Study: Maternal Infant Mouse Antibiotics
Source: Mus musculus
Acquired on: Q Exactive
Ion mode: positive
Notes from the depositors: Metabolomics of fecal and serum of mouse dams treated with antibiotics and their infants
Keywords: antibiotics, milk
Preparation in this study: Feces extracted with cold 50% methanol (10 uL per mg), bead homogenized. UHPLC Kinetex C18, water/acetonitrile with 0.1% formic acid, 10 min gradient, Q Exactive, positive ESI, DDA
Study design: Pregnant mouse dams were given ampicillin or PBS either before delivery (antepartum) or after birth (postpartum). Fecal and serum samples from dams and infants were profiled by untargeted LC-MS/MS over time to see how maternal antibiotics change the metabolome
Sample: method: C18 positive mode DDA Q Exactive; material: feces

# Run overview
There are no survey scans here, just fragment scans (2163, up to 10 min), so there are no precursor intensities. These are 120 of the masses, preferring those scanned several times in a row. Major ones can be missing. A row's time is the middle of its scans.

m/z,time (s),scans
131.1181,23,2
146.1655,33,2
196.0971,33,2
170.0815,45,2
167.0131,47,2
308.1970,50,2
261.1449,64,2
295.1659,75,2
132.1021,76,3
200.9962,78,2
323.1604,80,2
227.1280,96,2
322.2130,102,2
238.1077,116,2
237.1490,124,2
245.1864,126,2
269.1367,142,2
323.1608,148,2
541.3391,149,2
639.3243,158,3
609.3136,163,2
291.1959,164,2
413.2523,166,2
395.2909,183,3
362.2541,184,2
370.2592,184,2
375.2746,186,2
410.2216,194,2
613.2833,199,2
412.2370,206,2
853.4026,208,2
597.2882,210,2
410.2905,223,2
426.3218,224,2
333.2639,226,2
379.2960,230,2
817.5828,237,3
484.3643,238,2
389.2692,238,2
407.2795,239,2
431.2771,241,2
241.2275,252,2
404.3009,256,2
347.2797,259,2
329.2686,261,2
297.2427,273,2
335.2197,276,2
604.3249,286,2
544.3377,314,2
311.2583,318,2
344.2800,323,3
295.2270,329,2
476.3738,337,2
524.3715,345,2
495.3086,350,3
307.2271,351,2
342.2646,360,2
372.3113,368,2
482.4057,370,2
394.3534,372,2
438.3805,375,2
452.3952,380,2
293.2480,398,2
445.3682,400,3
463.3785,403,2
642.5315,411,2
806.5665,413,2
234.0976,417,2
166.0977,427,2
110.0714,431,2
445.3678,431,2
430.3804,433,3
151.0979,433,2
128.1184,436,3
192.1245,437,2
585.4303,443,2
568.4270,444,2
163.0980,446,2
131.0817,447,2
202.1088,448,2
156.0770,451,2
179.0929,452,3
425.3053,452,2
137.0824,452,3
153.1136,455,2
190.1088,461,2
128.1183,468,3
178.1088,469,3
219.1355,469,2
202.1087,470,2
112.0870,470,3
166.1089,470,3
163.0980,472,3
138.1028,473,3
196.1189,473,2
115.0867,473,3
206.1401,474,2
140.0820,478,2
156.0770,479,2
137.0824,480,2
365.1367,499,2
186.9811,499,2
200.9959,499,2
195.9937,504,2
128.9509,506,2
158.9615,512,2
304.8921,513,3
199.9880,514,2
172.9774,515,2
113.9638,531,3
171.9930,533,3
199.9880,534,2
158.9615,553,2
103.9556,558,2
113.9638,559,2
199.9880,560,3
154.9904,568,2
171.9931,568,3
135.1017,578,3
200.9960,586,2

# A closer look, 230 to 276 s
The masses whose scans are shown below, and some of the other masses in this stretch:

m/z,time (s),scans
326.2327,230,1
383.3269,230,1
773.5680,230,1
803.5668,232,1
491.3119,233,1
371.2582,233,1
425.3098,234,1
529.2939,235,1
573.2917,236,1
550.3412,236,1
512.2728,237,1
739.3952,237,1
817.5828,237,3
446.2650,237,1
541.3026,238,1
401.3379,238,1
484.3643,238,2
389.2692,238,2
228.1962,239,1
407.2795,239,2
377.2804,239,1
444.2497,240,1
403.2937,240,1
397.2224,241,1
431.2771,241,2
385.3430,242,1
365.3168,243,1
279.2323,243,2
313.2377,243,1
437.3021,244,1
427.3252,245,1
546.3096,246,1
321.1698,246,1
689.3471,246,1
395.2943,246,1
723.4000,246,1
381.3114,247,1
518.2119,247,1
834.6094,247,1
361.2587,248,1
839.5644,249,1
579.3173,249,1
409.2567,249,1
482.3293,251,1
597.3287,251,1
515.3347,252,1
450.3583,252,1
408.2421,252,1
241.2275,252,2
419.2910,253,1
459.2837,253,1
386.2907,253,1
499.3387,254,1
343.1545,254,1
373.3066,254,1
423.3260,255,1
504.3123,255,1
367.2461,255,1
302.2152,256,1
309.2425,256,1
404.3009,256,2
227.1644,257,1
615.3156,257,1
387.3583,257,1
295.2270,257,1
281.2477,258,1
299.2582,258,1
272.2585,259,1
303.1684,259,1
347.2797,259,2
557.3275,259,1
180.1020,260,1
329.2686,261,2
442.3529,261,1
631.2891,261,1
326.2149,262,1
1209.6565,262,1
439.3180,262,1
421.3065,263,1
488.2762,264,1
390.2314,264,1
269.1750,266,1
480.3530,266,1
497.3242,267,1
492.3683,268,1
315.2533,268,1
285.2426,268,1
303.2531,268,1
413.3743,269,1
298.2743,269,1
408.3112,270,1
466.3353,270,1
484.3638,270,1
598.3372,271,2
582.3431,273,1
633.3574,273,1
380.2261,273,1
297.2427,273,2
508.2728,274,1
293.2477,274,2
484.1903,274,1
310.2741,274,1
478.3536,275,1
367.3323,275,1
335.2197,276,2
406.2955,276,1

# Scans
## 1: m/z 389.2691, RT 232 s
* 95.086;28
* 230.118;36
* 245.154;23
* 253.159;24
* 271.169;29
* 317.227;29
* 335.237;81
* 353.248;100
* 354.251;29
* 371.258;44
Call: Ion formula C24H37O4+; adduct and structure open.
Peaks:
  m/z 371.258 C24H35O3+
  m/z 353.248 C24H33O2+
  m/z 335.237 C24H31O+
  m/z 317.227 C24H29+
  m/z 271.169 C18H23O2+
  m/z 245.154 C16H21O2+
  m/z 95.086 C7H11+

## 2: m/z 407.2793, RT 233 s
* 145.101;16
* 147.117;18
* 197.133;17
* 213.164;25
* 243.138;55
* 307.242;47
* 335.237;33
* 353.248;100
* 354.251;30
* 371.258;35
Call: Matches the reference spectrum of 3-alpha-7-beta-12-keto. Formula C24H38O5, ion [M+H]+, structure CC(CCC(=O)O)C1CCC2C3C(O)CC4CC(O)CCC4(C)C3CC(=O)C12C. Belongs to Steroids and steroid derivatives.
Peaks:
  m/z 371.258 C24H35O3+
  m/z 353.248 C24H33O2+
  m/z 335.237 C24H31O+
  m/z 307.242 C23H31+
  m/z 213.164 C16H21+
  m/z 197.133 C15H17+
  m/z 147.117 C11H15+
  m/z 145.101 C11H13+

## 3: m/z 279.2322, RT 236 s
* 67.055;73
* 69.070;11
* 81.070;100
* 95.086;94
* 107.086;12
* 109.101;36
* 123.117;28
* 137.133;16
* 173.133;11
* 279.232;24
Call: Ion formula C18H31O2+; adduct and structure open. Likely class: Fatty Acyls.
Peaks:
  m/z 279.232 C18H31O2+ precursor
  m/z 137.133 C10H17+
  m/z 123.117 C9H15+
  m/z 109.101 C8H13+
  m/z 107.086 C8H11+
  m/z 95.086 C7H11+
  m/z 81.070 C6H9+
  m/z 69.070 C5H9+
  m/z 67.055 C5H7+

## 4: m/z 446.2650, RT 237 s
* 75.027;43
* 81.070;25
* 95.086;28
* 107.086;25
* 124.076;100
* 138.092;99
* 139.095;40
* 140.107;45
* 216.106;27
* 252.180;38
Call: Fragments with one fitting formula: 140.107 C8H14NO+, 138.092 C8H12NO+, 124.076 C7H10NO+, 107.086 C8H11+, 95.086 C7H11+, 81.070 C6H9+.

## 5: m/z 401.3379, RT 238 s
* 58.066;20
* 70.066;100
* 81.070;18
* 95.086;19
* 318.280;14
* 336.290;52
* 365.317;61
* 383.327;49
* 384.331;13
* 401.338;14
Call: Ion C22H45N2O4+, likely [M+H]+ of C22H44N2O4; structure open.
Peaks:
  m/z 401.338 C22H45N2O4+ precursor
  m/z 383.327 C22H43N2O3+
  m/z 365.317 C22H41N2O2+
  m/z 336.290 C21H38NO2+
  m/z 318.280 C21H36NO+
  m/z 95.086 C7H11+
  m/z 81.070 C6H9+
  m/z 70.066 C4H8N+
  m/z 58.066 C3H8N+

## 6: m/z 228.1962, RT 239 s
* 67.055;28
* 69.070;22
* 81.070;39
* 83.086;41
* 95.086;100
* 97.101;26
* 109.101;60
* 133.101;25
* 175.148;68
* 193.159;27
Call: Ion formula C13H26NO2+; adduct and structure open. Likely class: Fatty Acyls.
Peaks:
  m/z 193.159 C13H21O+
  m/z 175.148 C13H19+
  m/z 133.101 C10H13+
  m/z 109.101 C8H13+
  m/z 97.101 C7H13+
  m/z 95.086 C7H11+
  m/z 83.086 C6H11+
  m/z 81.070 C6H9+
  m/z 69.070 C5H9+
  m/z 67.055 C5H7+

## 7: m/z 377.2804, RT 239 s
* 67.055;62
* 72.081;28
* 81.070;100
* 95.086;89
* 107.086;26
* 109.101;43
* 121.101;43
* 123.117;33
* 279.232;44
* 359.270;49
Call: Tentative composition C22H37N2O3+.
Peaks:
  m/z 359.270 C22H35N2O2+
  m/z 279.232 C18H31O2+
  m/z 123.117 C9H15+
  m/z 109.101 C8H13+
  m/z 107.086 C8H11+
  m/z 95.086 C7H11+
  m/z 81.070 C6H9+
  m/z 72.081 C4H10N+
  m/z 67.055 C5H7+

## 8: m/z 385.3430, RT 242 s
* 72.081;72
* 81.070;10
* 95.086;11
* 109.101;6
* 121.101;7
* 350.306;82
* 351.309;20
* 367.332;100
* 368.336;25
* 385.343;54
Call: Ion C22H45N2O3+, likely [M+H]+ of C22H44N2O3; structure open.
Peaks:
  m/z 385.343 C22H45N2O3+ precursor
  m/z 367.332 C22H43N2O2+
  m/z 350.306 C22H40NO2+
  m/z 109.101 C8H13+
  m/z 95.086 C7H11+
  m/z 81.070 C6H9+
  m/z 72.081 C4H10N+

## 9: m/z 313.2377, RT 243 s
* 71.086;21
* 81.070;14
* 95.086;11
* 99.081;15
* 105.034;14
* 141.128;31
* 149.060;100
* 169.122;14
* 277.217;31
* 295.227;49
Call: Ion C18H33O4+, likely [M+H]+ of C18H32O4; structure open.
Peaks:
  m/z 295.227 C18H31O3+
  m/z 277.217 C18H29O2+
  m/z 169.122 C10H17O2+
  m/z 149.060 C9H9O2+
  m/z 141.128 C9H17O+
  m/z 105.034 C7H5O+
  m/z 99.081 C6H11O+
  m/z 95.086 C7H11+
  m/z 81.070 C6H9+
  m/z 71.086 C5H11+

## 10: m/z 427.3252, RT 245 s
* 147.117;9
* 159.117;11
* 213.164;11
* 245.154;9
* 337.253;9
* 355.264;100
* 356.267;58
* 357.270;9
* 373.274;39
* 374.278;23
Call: Tentatively Muricholic acid, CC(CCC(=O)O)C1CCC2C3C(O)C(O)C4CC(O)CCC4(C)C3CCC12C (C24H40O5, [M+NH4]+). Likely class: Steroids and steroid derivatives. What was isolated is the M+1 isotope of that ion.

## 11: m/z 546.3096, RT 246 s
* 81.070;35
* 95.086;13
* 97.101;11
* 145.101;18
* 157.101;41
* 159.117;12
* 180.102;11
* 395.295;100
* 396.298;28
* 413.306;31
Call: Ion C27H48NO8S+, likely [M+NH4]+ of C27H44O8S; structure open.

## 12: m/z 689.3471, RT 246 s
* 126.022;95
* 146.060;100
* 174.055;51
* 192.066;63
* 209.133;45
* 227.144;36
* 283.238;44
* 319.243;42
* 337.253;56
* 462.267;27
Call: Tentative composition C36H53N2O9S+.
Peaks:
  m/z 462.267 C26H40NO4S+
  m/z 283.238 C16H31N2O2+
  m/z 227.144 C16H19O+
  m/z 192.066 C10H10NO3+
  m/z 174.055 C10H8NO2+
  m/z 146.060 C9H8NO+
  m/z 126.022 C2H8NO3S+

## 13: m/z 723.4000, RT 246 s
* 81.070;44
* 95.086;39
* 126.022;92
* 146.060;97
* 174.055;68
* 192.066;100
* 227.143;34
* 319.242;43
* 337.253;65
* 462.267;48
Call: Fragments with one fitting formula: 95.086 C7H11+, 81.070 C6H9+.

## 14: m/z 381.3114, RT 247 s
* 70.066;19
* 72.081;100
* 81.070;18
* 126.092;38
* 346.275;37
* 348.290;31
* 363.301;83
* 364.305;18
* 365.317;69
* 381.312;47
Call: Ion formula C22H41N2O3+; adduct and structure open.
Peaks:
  m/z 381.312 C22H41N2O3+ precursor
  m/z 363.301 C22H39N2O2+
  m/z 346.275 C22H36NO2+
  m/z 126.092 C7H12NO+
  m/z 81.070 C6H9+
  m/z 72.081 C4H10N+
  m/z 70.066 C4H8N+

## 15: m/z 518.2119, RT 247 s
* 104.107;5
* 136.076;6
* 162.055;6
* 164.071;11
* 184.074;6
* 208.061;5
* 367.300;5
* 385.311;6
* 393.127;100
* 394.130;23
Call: Fragments with one fitting formula: 136.076 C8H10NO+, 104.107 C5H14NO+.

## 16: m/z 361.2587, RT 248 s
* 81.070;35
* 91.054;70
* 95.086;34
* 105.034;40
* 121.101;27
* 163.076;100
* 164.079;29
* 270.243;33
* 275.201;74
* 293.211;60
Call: A weak lead: FA 18:1;O4 methyl ester, C19H36O6, [M+H]+.
Peaks:
  m/z 293.211 C18H29O3+
  m/z 275.201 C18H27O2+
  m/z 163.076 C10H11O2+
  m/z 105.034 C7H5O+
  m/z 95.086 C7H11+
  m/z 91.054 C7H7+
  m/z 81.070 C6H9+

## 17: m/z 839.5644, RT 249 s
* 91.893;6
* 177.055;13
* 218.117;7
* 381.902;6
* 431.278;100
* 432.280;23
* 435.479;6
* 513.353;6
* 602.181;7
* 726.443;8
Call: Tentative composition C48H80NaO10+. A better scan would help confirm this.
Peaks:
  m/z 431.278 C24H40NaO5+
  m/z 177.055 C10H9O3+

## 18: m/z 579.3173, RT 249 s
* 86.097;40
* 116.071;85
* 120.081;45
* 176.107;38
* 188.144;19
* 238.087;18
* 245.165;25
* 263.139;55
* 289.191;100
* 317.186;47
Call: Ion C32H43N4O6+, likely [M+H]+ of C32H42N4O6; structure open.
Peaks:
  m/z 317.186 C18H25N2O3+
  m/z 289.191 C17H25N2O2+
  m/z 263.139 C14H19N2O3+
  m/z 245.165 C15H21N2O+
  m/z 238.087 C15H12NO2+
  m/z 188.144 C13H18N+
  m/z 176.107 C11H14NO+
  m/z 120.081 C8H10N+
  m/z 116.071 C5H10NO2+
  m/z 86.097 C5H12N+

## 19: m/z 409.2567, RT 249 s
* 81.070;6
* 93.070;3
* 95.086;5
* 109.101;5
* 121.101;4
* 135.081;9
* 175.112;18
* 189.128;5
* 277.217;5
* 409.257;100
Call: Ion C21H38NaO6+, likely [M+Na]+ of C21H38O6; structure open. Another ion of the same compound would help confirm this.
Peaks:
  m/z 409.257 C21H38NaO6+ precursor
  m/z 277.217 C18H29O2+
  m/z 189.128 C13H17O+
  m/z 175.112 C12H15O+
  m/z 135.081 C9H11O+
  m/z 109.101 C8H13+
  m/z 95.086 C7H11+
  m/z 93.070 C7H9+
  m/z 81.070 C6H9+

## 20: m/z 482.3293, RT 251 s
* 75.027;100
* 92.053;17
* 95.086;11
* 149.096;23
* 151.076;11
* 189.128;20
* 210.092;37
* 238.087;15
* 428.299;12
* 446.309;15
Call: Tentative composition C27H48NO4S+. Likely class: Steroids and steroid derivatives.
Peaks:
  m/z 446.309 C27H44NO2S+
  m/z 428.299 C27H42NOS+
  m/z 210.092 C14H12NO+
  m/z 189.128 C13H17O+
  m/z 151.076 C9H11O2+
  m/z 149.096 C10H13O+
  m/z 95.086 C7H11+
  m/z 92.053 C3H10NS+
  m/z 75.027 C3H7S+
Candidates for C27H47NO4S [M+H]+, with the chance of each:
  CSCCNC(=O)CCC(C)C1CCC2C3C(O)C(O)C4CC(O)CCC4(C)C3CCC12C 0.41
  CSCCNC(=O)CCC(C)C1CCC2C3C(O)CC4CC(O)CCC4(C)C3CC(O)C12C 0.19
  not listed 0.40

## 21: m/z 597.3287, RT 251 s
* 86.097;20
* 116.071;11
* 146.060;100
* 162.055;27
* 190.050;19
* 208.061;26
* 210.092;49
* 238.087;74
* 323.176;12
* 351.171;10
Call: Tentative composition C32H45N4O7+. Another ion of the same compound would help confirm this.
Peaks:
  m/z 351.171 C21H23N2O3+
  m/z 323.176 C20H23N2O2+
  m/z 238.087 C15H12NO2+
  m/z 210.092 C14H12NO+
  m/z 208.061 C10H10NO4+
  m/z 190.050 C10H8NO3+
  m/z 162.055 C9H8NO2+
  m/z 146.060 C9H8NO+
  m/z 116.071 C5H10NO2+
  m/z 86.097 C5H12N+

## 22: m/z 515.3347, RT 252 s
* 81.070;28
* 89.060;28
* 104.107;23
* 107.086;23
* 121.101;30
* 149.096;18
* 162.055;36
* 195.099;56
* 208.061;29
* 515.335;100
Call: Fragments with one fitting formula: 149.096 C10H13O+, 107.086 C8H11+, 104.107 C5H14NO+, 89.060 C4H9O2+, 81.070 C6H9+. Possible markers: 104.107 (choline), 89.060 (polyethylene glycol unit).

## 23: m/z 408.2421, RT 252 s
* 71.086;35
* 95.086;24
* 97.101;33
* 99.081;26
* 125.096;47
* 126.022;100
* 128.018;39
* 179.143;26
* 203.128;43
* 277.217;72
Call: Tentative composition C19H38NO6S+. A better scan would help confirm this.
Peaks:
  m/z 277.217 C18H29O2+
  m/z 203.128 C10H19O4+
  m/z 179.143 C12H19O+
  m/z 125.096 C8H13O+
  m/z 99.081 C6H11O+
  m/z 97.101 C7H13+
  m/z 95.086 C7H11+
  m/z 71.086 C5H11+

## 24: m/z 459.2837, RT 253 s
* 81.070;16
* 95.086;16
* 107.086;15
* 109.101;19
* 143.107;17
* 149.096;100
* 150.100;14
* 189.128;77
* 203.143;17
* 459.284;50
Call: Candidate ion formulas, none certain: C24H40N2NaO5+ 0.10. Fragments with one fitting formula: 149.096 C10H13O+, 143.107 C8H15O2+, 109.101 C8H13+, 107.086 C8H11+, 95.086 C7H11+, 81.070 C6H9+.

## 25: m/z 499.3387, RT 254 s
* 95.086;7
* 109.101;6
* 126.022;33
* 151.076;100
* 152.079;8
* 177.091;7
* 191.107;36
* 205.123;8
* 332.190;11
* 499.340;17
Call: Tentative composition C29H48NaO5+. Another ion of the same compound would help confirm this.
Peaks:
  m/z 499.340 C29H48NaO5+ precursor
  m/z 205.123 C13H17O2+
  m/z 191.107 C12H15O2+
  m/z 177.091 C11H13O2+
  m/z 151.076 C9H11O2+
  m/z 109.101 C8H13+
  m/z 95.086 C7H11+

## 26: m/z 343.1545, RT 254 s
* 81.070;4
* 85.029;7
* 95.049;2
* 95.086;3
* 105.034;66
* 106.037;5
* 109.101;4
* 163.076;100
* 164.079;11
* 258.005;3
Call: Tentatively Di(propylene glycol) dibenzoate, CC(COCC(C)OC(=O)c1ccccc1)OC(=O)c1ccccc1 (C20H22O5, [M+H]+). Likely class: Benzene and substituted derivatives.
Peaks:
  m/z 163.076 C10H11O2+
  m/z 105.034 C7H5O+
  m/z 85.029 C4H5O2+
  m/z 81.070 C6H9+
Candidates for C20H22O5 [M+H]+, with the chance of each:
  Di(propylene glycol) dibenzoate, CC(COCC(C)OC(=O)c1ccccc1)OC(=O)c1ccccc1 0.59
  2-(2-benzoyloxypropoxy)propyl benzoate, CC(COC(=O)c1ccccc1)OCC(C)OC(=O)c1ccccc1 0.11
  3-(3-benzoyloxypropoxy)propyl benzoate, O=C(OCCCOCCCOC(=O)c1ccccc1)c1ccccc1 0.10
  2-(1-benzoyloxypropan-2-yloxy)propyl benzoate, CC(COC(=O)c1ccccc1)OC(C)COC(=O)c1ccccc1 0.09
  not listed 0.11

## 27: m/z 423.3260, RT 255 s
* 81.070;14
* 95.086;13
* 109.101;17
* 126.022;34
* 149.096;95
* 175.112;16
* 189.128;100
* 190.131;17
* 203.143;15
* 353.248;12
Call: Tentative composition C29H43O2+.
Peaks:
  m/z 353.248 C24H33O2+
  m/z 203.143 C14H19O+
  m/z 189.128 C13H17O+
  m/z 175.112 C12H15O+
  m/z 149.096 C10H13O+
  m/z 109.101 C8H13+
  m/z 95.086 C7H11+
  m/z 81.070 C6H9+

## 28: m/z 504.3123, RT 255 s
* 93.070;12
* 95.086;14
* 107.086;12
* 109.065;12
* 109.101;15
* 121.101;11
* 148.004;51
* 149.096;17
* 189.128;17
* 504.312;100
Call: Tentatively CSCCNC(=O)CCC(C)C1CCC2C3C(O)CC4CC(O)CCC4(C)C3CC(O)C12C or a related isomer (C27H47NO4S, [M+Na]+). Likely class: Steroids and steroid derivatives. Another ion of the same compound would help confirm this.
Peaks:
  m/z 504.312 C27H47NNaO4S+ precursor
  m/z 189.128 C13H17O+
  m/z 149.096 C10H13O+
  m/z 109.101 C8H13+
  m/z 109.065 C7H9O+
  m/z 107.086 C8H11+
  m/z 95.086 C7H11+
  m/z 93.070 C7H9+

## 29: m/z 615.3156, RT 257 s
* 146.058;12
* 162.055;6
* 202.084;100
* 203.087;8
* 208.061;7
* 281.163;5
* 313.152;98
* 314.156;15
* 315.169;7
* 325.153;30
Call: [M+Na]+ of C33H44N4O6, probably Urobilinogen, CCC1=C(C)C(Cc2[nH]c(Cc3[nH]c(CC4NC(=O)C(C)=C4CC)c(C)c3CCC(=O)O)c(CCC(=O)O)c2C)NC1=O.
Peaks:
  m/z 325.153 C17H22N2NaO3+
  m/z 315.169 C16H24N2NaO3+
  m/z 313.152 C16H22N2NaO3+
  m/z 281.163 C16H22N2NaO+
  m/z 208.061 C10H10NO4+
  m/z 202.084 C10H13NNaO2+
  m/z 162.055 C9H8NO2+
  m/z 146.058 C7H9NNaO+
Candidates for C33H44N4O6 [M+Na]+, with the chance of each:
  Urobilinogen, CCC1=C(C)C(Cc2[nH]c(Cc3[nH]c(CC4NC(=O)C(C)=C4CC)c(C)c3CCC(=O)O)c(CCC(=O)O)c2C)NC1=O 0.73
  CCC1=C(C)C(Cc2[nH]c(Cc3[nH]c(CC4NC(=O)C(CC)=C4C)c(C)c3CCC(=O)O)c(CCC(=O)O)c2C)NC1=O 0.08
  not listed 0.19

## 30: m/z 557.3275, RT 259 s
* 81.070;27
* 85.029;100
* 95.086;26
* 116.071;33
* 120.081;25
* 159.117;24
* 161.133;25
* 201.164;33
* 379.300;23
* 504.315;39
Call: Fragments with one fitting formula: 161.133 C12H17+, 159.117 C12H15+, 120.081 C8H10N+, 116.071 C5H10NO2+, 95.086 C7H11+, 85.029 C4H5O2+, 81.070 C6H9+. Possible markers: 120.081 (phenylalanine immonium).

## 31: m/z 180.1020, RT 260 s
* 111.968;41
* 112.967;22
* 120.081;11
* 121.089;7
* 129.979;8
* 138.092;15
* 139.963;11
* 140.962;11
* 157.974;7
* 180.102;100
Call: Ion formula C10H14NO2+; adduct and structure open.

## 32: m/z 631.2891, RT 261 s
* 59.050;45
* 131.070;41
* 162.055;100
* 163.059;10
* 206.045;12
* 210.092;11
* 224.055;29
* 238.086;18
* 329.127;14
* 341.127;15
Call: Appears at about the same time as scan 29, and the two masses fit one molecule, C33H44N4O6, as [M+Na]+ there and [M+K]+ here. Without that clue: Fragments with one fitting formula: 131.070 C6H11O3+, 59.050 C3H7O+.

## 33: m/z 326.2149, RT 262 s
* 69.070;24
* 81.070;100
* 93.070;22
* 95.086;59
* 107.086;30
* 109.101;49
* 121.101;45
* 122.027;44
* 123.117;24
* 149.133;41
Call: Ion C18H32NO2S+, likely [M+H]+ of C18H31NO2S; structure open.
Peaks:
  m/z 149.133 C11H17+
  m/z 123.117 C9H15+
  m/z 122.027 C3H8NO2S+
  m/z 109.101 C8H13+
  m/z 107.086 C8H11+
  m/z 95.086 C7H11+
  m/z 93.070 C7H9+
  m/z 81.070 C6H9+
  m/z 69.070 C5H9+
Candidates for C18H31NO2S [M+H]+, with the chance of each:
  S-farnesylcysteine, CC(C)=CCCC(C)=CCCC(C)=CCSCC(N)C(=O)O 0.21
  CC(C)=CCCC(C)=CCCC(C)=CCNC(CS)C(=O)O 0.05
  not listed 0.74

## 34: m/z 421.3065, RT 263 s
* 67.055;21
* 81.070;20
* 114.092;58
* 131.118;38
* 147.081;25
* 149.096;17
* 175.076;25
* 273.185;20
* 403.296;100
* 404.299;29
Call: Ion C24H41N2O4+, likely [M+H]+ of C24H40N2O4; structure open.
Peaks:
  m/z 403.296 C24H39N2O3+
  m/z 273.185 C18H25O2+
  m/z 175.076 C11H11O2+
  m/z 149.096 C10H13O+
  m/z 147.081 C10H11O+
  m/z 131.118 C6H15N2O+
  m/z 114.092 C6H12NO+
  m/z 81.070 C6H9+
  m/z 67.055 C5H7+

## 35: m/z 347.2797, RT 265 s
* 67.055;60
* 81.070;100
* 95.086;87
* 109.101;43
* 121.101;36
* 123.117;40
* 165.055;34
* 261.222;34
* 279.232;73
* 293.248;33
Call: Ion C19H39O5+, likely [M+H]+ of C19H38O5; structure open. Likely class: Fatty Acyls.
Peaks:
  m/z 293.248 C19H33O2+
  m/z 279.232 C18H31O2+
  m/z 261.222 C18H29O+
  m/z 123.117 C9H15+
  m/z 109.101 C8H13+
  m/z 95.086 C7H11+
  m/z 81.070 C6H9+
  m/z 67.055 C5H7+

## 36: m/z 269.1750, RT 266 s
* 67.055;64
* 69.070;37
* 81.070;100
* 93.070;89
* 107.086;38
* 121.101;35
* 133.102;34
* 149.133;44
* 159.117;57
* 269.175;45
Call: Ion formula C15H25O4+; adduct and structure open.
Peaks:
  m/z 269.175 C15H25O4+ precursor
  m/z 159.117 C12H15+
  m/z 149.133 C11H17+
  m/z 133.102 C10H13+
  m/z 107.086 C8H11+
  m/z 93.070 C7H9+
  m/z 81.070 C6H9+
  m/z 69.070 C5H9+
  m/z 67.055 C5H7+

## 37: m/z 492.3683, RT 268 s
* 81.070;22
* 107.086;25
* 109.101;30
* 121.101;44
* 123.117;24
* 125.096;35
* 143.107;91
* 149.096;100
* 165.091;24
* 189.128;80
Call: Ion C29H50NO5+, likely [M+NH4]+ of C29H46O5; structure open.
Peaks:
  m/z 189.128 C13H17O+
  m/z 165.091 C10H13O2+
  m/z 149.096 C10H13O+
  m/z 143.107 C8H15O2+
  m/z 125.096 C8H13O+
  m/z 123.117 C9H15+
  m/z 109.101 C8H13+
  m/z 107.086 C8H11+
  m/z 81.070 C6H9+

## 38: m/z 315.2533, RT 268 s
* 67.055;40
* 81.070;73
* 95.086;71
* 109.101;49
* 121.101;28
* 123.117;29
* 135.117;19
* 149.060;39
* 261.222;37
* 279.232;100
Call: Ion C18H35O4+, likely [M+H]+ of C18H34O4; structure open.
Peaks:
  m/z 279.232 C18H31O2+
  m/z 261.222 C18H29O+
  m/z 135.117 C10H15+
  m/z 123.117 C9H15+
  m/z 109.101 C8H13+
  m/z 95.086 C7H11+
  m/z 81.070 C6H9+
  m/z 67.055 C5H7+
Candidates for C18H34O4 [M+H]+, with the chance of each:
  18-hydroxy-(9,10)-epoxy-octadecanoate, O=C(O)CCCCCCCC1OC1CCCCCCCCO 0.10
  not listed 0.90

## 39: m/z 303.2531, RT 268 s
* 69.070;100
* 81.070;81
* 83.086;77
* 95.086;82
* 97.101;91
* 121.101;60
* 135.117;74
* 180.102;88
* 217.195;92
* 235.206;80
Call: Ion C17H35O4+, likely [M+H]+ of C17H34O4; structure open. Likely class: Fatty Acyls.
Peaks:
  m/z 235.206 C16H27O+
  m/z 217.195 C16H25+
  m/z 135.117 C10H15+
  m/z 97.101 C7H13+
  m/z 95.086 C7H11+
  m/z 83.086 C6H11+
  m/z 81.070 C6H9+
  m/z 69.070 C5H9+
Candidates for C17H34O4 [M+H]+, with the chance of each:
  methyl 10,16-dihydroxyhexadecanoate, COC(=O)CCCCCCCCC(O)CCCCCCO 0.28
  methyl 9,16-dihydroxyhexadecanoate, COC(=O)CCCCCCCC(O)CCCCCCCO 0.14
  methyl 7,16-dihydroxyhexadecanoate, COC(=O)CCCCCC(O)CCCCCCCCCO 0.04
  methyl 8,16-dihydroxyhexadecanoate, COC(=O)CCCCCCC(O)CCCCCCCCO 0.03
  not listed 0.51

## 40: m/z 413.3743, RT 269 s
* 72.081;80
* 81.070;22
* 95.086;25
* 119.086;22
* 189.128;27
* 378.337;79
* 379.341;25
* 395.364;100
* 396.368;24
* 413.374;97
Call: Ion C24H49N2O3+, likely [M+H]+ of C24H48N2O3; structure open.
Peaks:
  m/z 413.374 C24H49N2O3+ precursor
  m/z 395.364 C24H47N2O2+
  m/z 378.337 C24H44NO2+
  m/z 189.128 C13H17O+
  m/z 119.086 C9H11+
  m/z 95.086 C7H11+
  m/z 81.070 C6H9+
  m/z 72.081 C4H10N+

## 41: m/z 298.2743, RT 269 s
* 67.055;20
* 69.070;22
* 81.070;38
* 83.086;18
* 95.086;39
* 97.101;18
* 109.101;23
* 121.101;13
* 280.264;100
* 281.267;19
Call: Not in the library, but it fragments like SPB 17:1;O2 offset by +12.0000 = +C. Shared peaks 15, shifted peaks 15. So [M+H]+ of C18H35NO2. The scaffold is a hypothesis.
Peaks:
  m/z 280.264 C18H34NO+
  m/z 109.101 C8H13+
  m/z 97.101 C7H13+
  m/z 95.086 C7H11+
  m/z 83.086 C6H11+
  m/z 81.070 C6H9+
  m/z 69.070 C5H9+
  m/z 67.055 C5H7+

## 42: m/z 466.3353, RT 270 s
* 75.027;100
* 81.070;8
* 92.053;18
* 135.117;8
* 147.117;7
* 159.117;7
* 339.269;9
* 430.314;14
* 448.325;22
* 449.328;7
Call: Ion C27H48NO3S+, likely [M+H]+ of C27H47NO3S; structure open. Likely class: Steroids and steroid derivatives.
Peaks:
  m/z 448.325 C27H46NO2S+
  m/z 430.314 C27H44NOS+
  m/z 339.269 C24H35O+
  m/z 159.117 C12H15+
  m/z 147.117 C11H15+
  m/z 135.117 C10H15+
  m/z 92.053 C3H10NS+
  m/z 81.070 C6H9+
  m/z 75.027 C3H7S+
Candidates for C27H47NO3S [M+H]+, with the chance of each:
  CSCCNC(=O)CCC(C)C1CCC2C3CCC4CC(O)CCC4(C)C3CC(O)C12C 0.16
  CSCCNC(=O)CCC(C)C1CCC2C3C(O)CC4CC(O)CCC4(C)C3CCC12C 0.11
  CSCCNC(=O)CCC(C)C1CCC2C3CC(O)C4CC(O)CCC4(C)C3CCC12C (in silico) 0.03
  not listed 0.70

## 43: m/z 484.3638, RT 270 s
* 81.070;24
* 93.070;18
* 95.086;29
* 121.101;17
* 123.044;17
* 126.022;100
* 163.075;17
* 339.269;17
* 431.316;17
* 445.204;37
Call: Tentative composition C27H50NO6+. A better scan would help confirm this.
Peaks:
  m/z 431.316 C27H43O4+
  m/z 339.269 C24H35O+
  m/z 163.075 C10H11O2+
  m/z 123.044 C7H7O2+
  m/z 95.086 C7H11+
  m/z 93.070 C7H9+
  m/z 81.070 C6H9+

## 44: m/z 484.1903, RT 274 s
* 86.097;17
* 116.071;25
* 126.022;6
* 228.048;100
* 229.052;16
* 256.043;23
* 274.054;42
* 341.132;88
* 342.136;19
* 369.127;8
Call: Candidate ion formulas, none certain: C25H30N3O5S+ 0.58. The first would be C25H29N3O5S as [M+H]+. If C25H30N3O5S+: fragments: 369.127 C20H21N2O3S+, 341.132 C19H21N2O2S+, 274.054 C14H12NO3S+, 256.043 C14H10NO2S+, 228.048 C13H10NOS+, 126.022 C2H8NO3S+, 116.071 C5H10NO2+, 86.097 C5H12N+.

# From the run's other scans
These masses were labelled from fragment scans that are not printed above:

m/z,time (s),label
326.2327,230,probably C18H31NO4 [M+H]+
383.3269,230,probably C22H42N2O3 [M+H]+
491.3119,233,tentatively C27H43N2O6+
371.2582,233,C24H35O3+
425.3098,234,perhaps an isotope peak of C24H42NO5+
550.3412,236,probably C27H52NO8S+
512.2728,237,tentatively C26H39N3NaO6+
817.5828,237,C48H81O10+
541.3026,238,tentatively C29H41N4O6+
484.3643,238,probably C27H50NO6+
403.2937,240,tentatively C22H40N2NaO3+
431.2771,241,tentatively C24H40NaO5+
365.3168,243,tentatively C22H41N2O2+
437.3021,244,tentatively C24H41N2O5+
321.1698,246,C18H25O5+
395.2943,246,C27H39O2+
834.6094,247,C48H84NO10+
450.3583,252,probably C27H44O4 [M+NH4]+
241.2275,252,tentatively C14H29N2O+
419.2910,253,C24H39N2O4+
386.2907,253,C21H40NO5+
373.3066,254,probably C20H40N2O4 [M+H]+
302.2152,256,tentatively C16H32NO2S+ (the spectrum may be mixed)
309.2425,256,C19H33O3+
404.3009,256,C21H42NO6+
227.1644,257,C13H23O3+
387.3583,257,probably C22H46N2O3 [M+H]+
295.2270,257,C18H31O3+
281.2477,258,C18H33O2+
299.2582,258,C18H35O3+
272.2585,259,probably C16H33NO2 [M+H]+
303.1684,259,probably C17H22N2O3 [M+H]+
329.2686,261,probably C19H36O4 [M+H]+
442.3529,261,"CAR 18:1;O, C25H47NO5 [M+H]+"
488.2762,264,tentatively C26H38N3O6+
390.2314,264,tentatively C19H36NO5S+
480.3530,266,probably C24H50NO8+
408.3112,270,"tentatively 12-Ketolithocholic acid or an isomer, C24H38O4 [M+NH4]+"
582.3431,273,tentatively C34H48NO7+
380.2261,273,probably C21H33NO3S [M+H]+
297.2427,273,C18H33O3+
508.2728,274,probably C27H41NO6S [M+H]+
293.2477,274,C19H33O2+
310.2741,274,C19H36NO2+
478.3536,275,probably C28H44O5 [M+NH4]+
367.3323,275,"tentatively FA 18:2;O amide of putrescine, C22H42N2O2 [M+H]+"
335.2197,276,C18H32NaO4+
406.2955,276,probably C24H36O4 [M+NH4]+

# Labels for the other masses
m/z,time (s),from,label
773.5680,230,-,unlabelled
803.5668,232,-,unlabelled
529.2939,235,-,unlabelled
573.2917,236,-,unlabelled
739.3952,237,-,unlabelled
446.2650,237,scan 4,unlabelled
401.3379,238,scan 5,probably C22H44N2O4 [M+H]+
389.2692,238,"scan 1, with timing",probably [M+H-H2O]+ of the molecule that gives 407.2795 (putatively 3-alpha-7-beta-12-keto)
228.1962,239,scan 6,C13H26NO2+
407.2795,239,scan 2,"putatively 3-alpha-7-beta-12-keto, C24H38O5 [M+H]+"
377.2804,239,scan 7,tentatively C22H37N2O3+
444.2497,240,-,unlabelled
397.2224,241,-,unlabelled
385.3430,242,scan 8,probably C22H44N2O3 [M+H]+
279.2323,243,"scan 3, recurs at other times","C18H31O2+ (perhaps background, or a peak's tail)"
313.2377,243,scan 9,probably C18H32O4 [M+H]+
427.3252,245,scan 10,perhaps an isotope peak of C24H44NO5+
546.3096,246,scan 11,probably C27H44O8S [M+NH4]+
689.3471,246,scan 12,tentatively C36H53N2O9S+
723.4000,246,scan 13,unlabelled
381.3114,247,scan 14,C22H41N2O3+
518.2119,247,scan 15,unlabelled
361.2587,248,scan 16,"tentatively FA 18:1;O4 methyl ester, C19H36O6 [M+H]+"
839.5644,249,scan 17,tentatively C48H80NaO10+
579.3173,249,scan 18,probably C32H42N4O6 [M+H]+
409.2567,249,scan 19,probably C21H38O6 [M+Na]+
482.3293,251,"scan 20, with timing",probably [M+H]+ of the molecule that gives 504.3123 (C27H47NO4S)
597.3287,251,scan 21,tentatively C32H45N4O7+
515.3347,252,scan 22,unlabelled
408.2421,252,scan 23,tentatively C19H38NO6S+
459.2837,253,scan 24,unlabelled
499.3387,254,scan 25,tentatively C29H48NaO5+
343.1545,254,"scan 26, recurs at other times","tentatively Di(propylene glycol) dibenzoate, C20H22O5 [M+H]+, usually a lab contaminant (perhaps background, or a peak's tail)"
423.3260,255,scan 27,tentatively C29H43O2+
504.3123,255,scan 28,"tentatively CSCCNC(=O)CCC(C)C1CCC2C3C(O)CC4CC(O)CCC4(C)C3CC(O)C12C or an isomer, C27H47NO4S [M+Na]+"
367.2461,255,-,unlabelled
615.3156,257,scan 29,"likely Urobilinogen, C33H44N4O6 [M+Na]+"
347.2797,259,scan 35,probably C19H38O5 [M+H]+
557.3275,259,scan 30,unlabelled
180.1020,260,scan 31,probably C10H14NO2+
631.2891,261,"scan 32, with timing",probably [M+K]+ of the molecule that gives 615.3156 (likely Urobilinogen)
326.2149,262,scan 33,probably C18H31NO2S [M+H]+
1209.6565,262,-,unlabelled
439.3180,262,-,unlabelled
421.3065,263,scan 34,probably C24H40N2O4 [M+H]+
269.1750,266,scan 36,C15H25O4+
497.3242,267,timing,probably [M+Na]+ of the molecule that gives 492.3683 (C29H46O5)
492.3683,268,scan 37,probably C29H46O5 [M+NH4]+
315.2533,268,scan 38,probably C18H34O4 [M+H]+
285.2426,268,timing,probably [M+H-H2O]+ of the molecule that gives 303.2531 (C17H34O4)
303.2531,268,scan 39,probably C17H34O4 [M+H]+
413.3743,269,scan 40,probably C24H48N2O3 [M+H]+
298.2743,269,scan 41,probably C18H35NO2 [M+H]+
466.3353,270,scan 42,probably C27H47NO3S [M+H]+
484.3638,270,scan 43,tentatively C27H50NO6+
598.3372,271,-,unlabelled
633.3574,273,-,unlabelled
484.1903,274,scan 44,unlabelled

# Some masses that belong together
- At 239 s, 2 masses probably come from one molecule, putatively 3-alpha-7-beta-12-keto (C24H38O5): 407.2795 [M+H]+ and 389.2692 [M+H-H2O]+.
- At 255 s, 2 masses probably come from one molecule, tentatively CSCCNC(=O)CCC(C)C1CCC2C3C(O)CC4CC(O)CCC4(C)C3CC(O)C12C or an isomer (C27H47NO4S): 504.3123 [M+Na]+ and 482.3293 [M+H]+.
- At 257 s, 2 masses probably come from one molecule, likely Urobilinogen (C33H44N4O6): 615.3156 [M+Na]+ and 631.2891 [M+K]+.
- At 268 s, 2 masses probably come from one molecule, C29H46O5: 492.3683 [M+NH4]+ and 497.3242 [M+Na]+.
- At 268 s, 2 masses probably come from one molecule, C17H34O4: 303.2531 [M+H]+ and 285.2426 [M+H-H2O]+.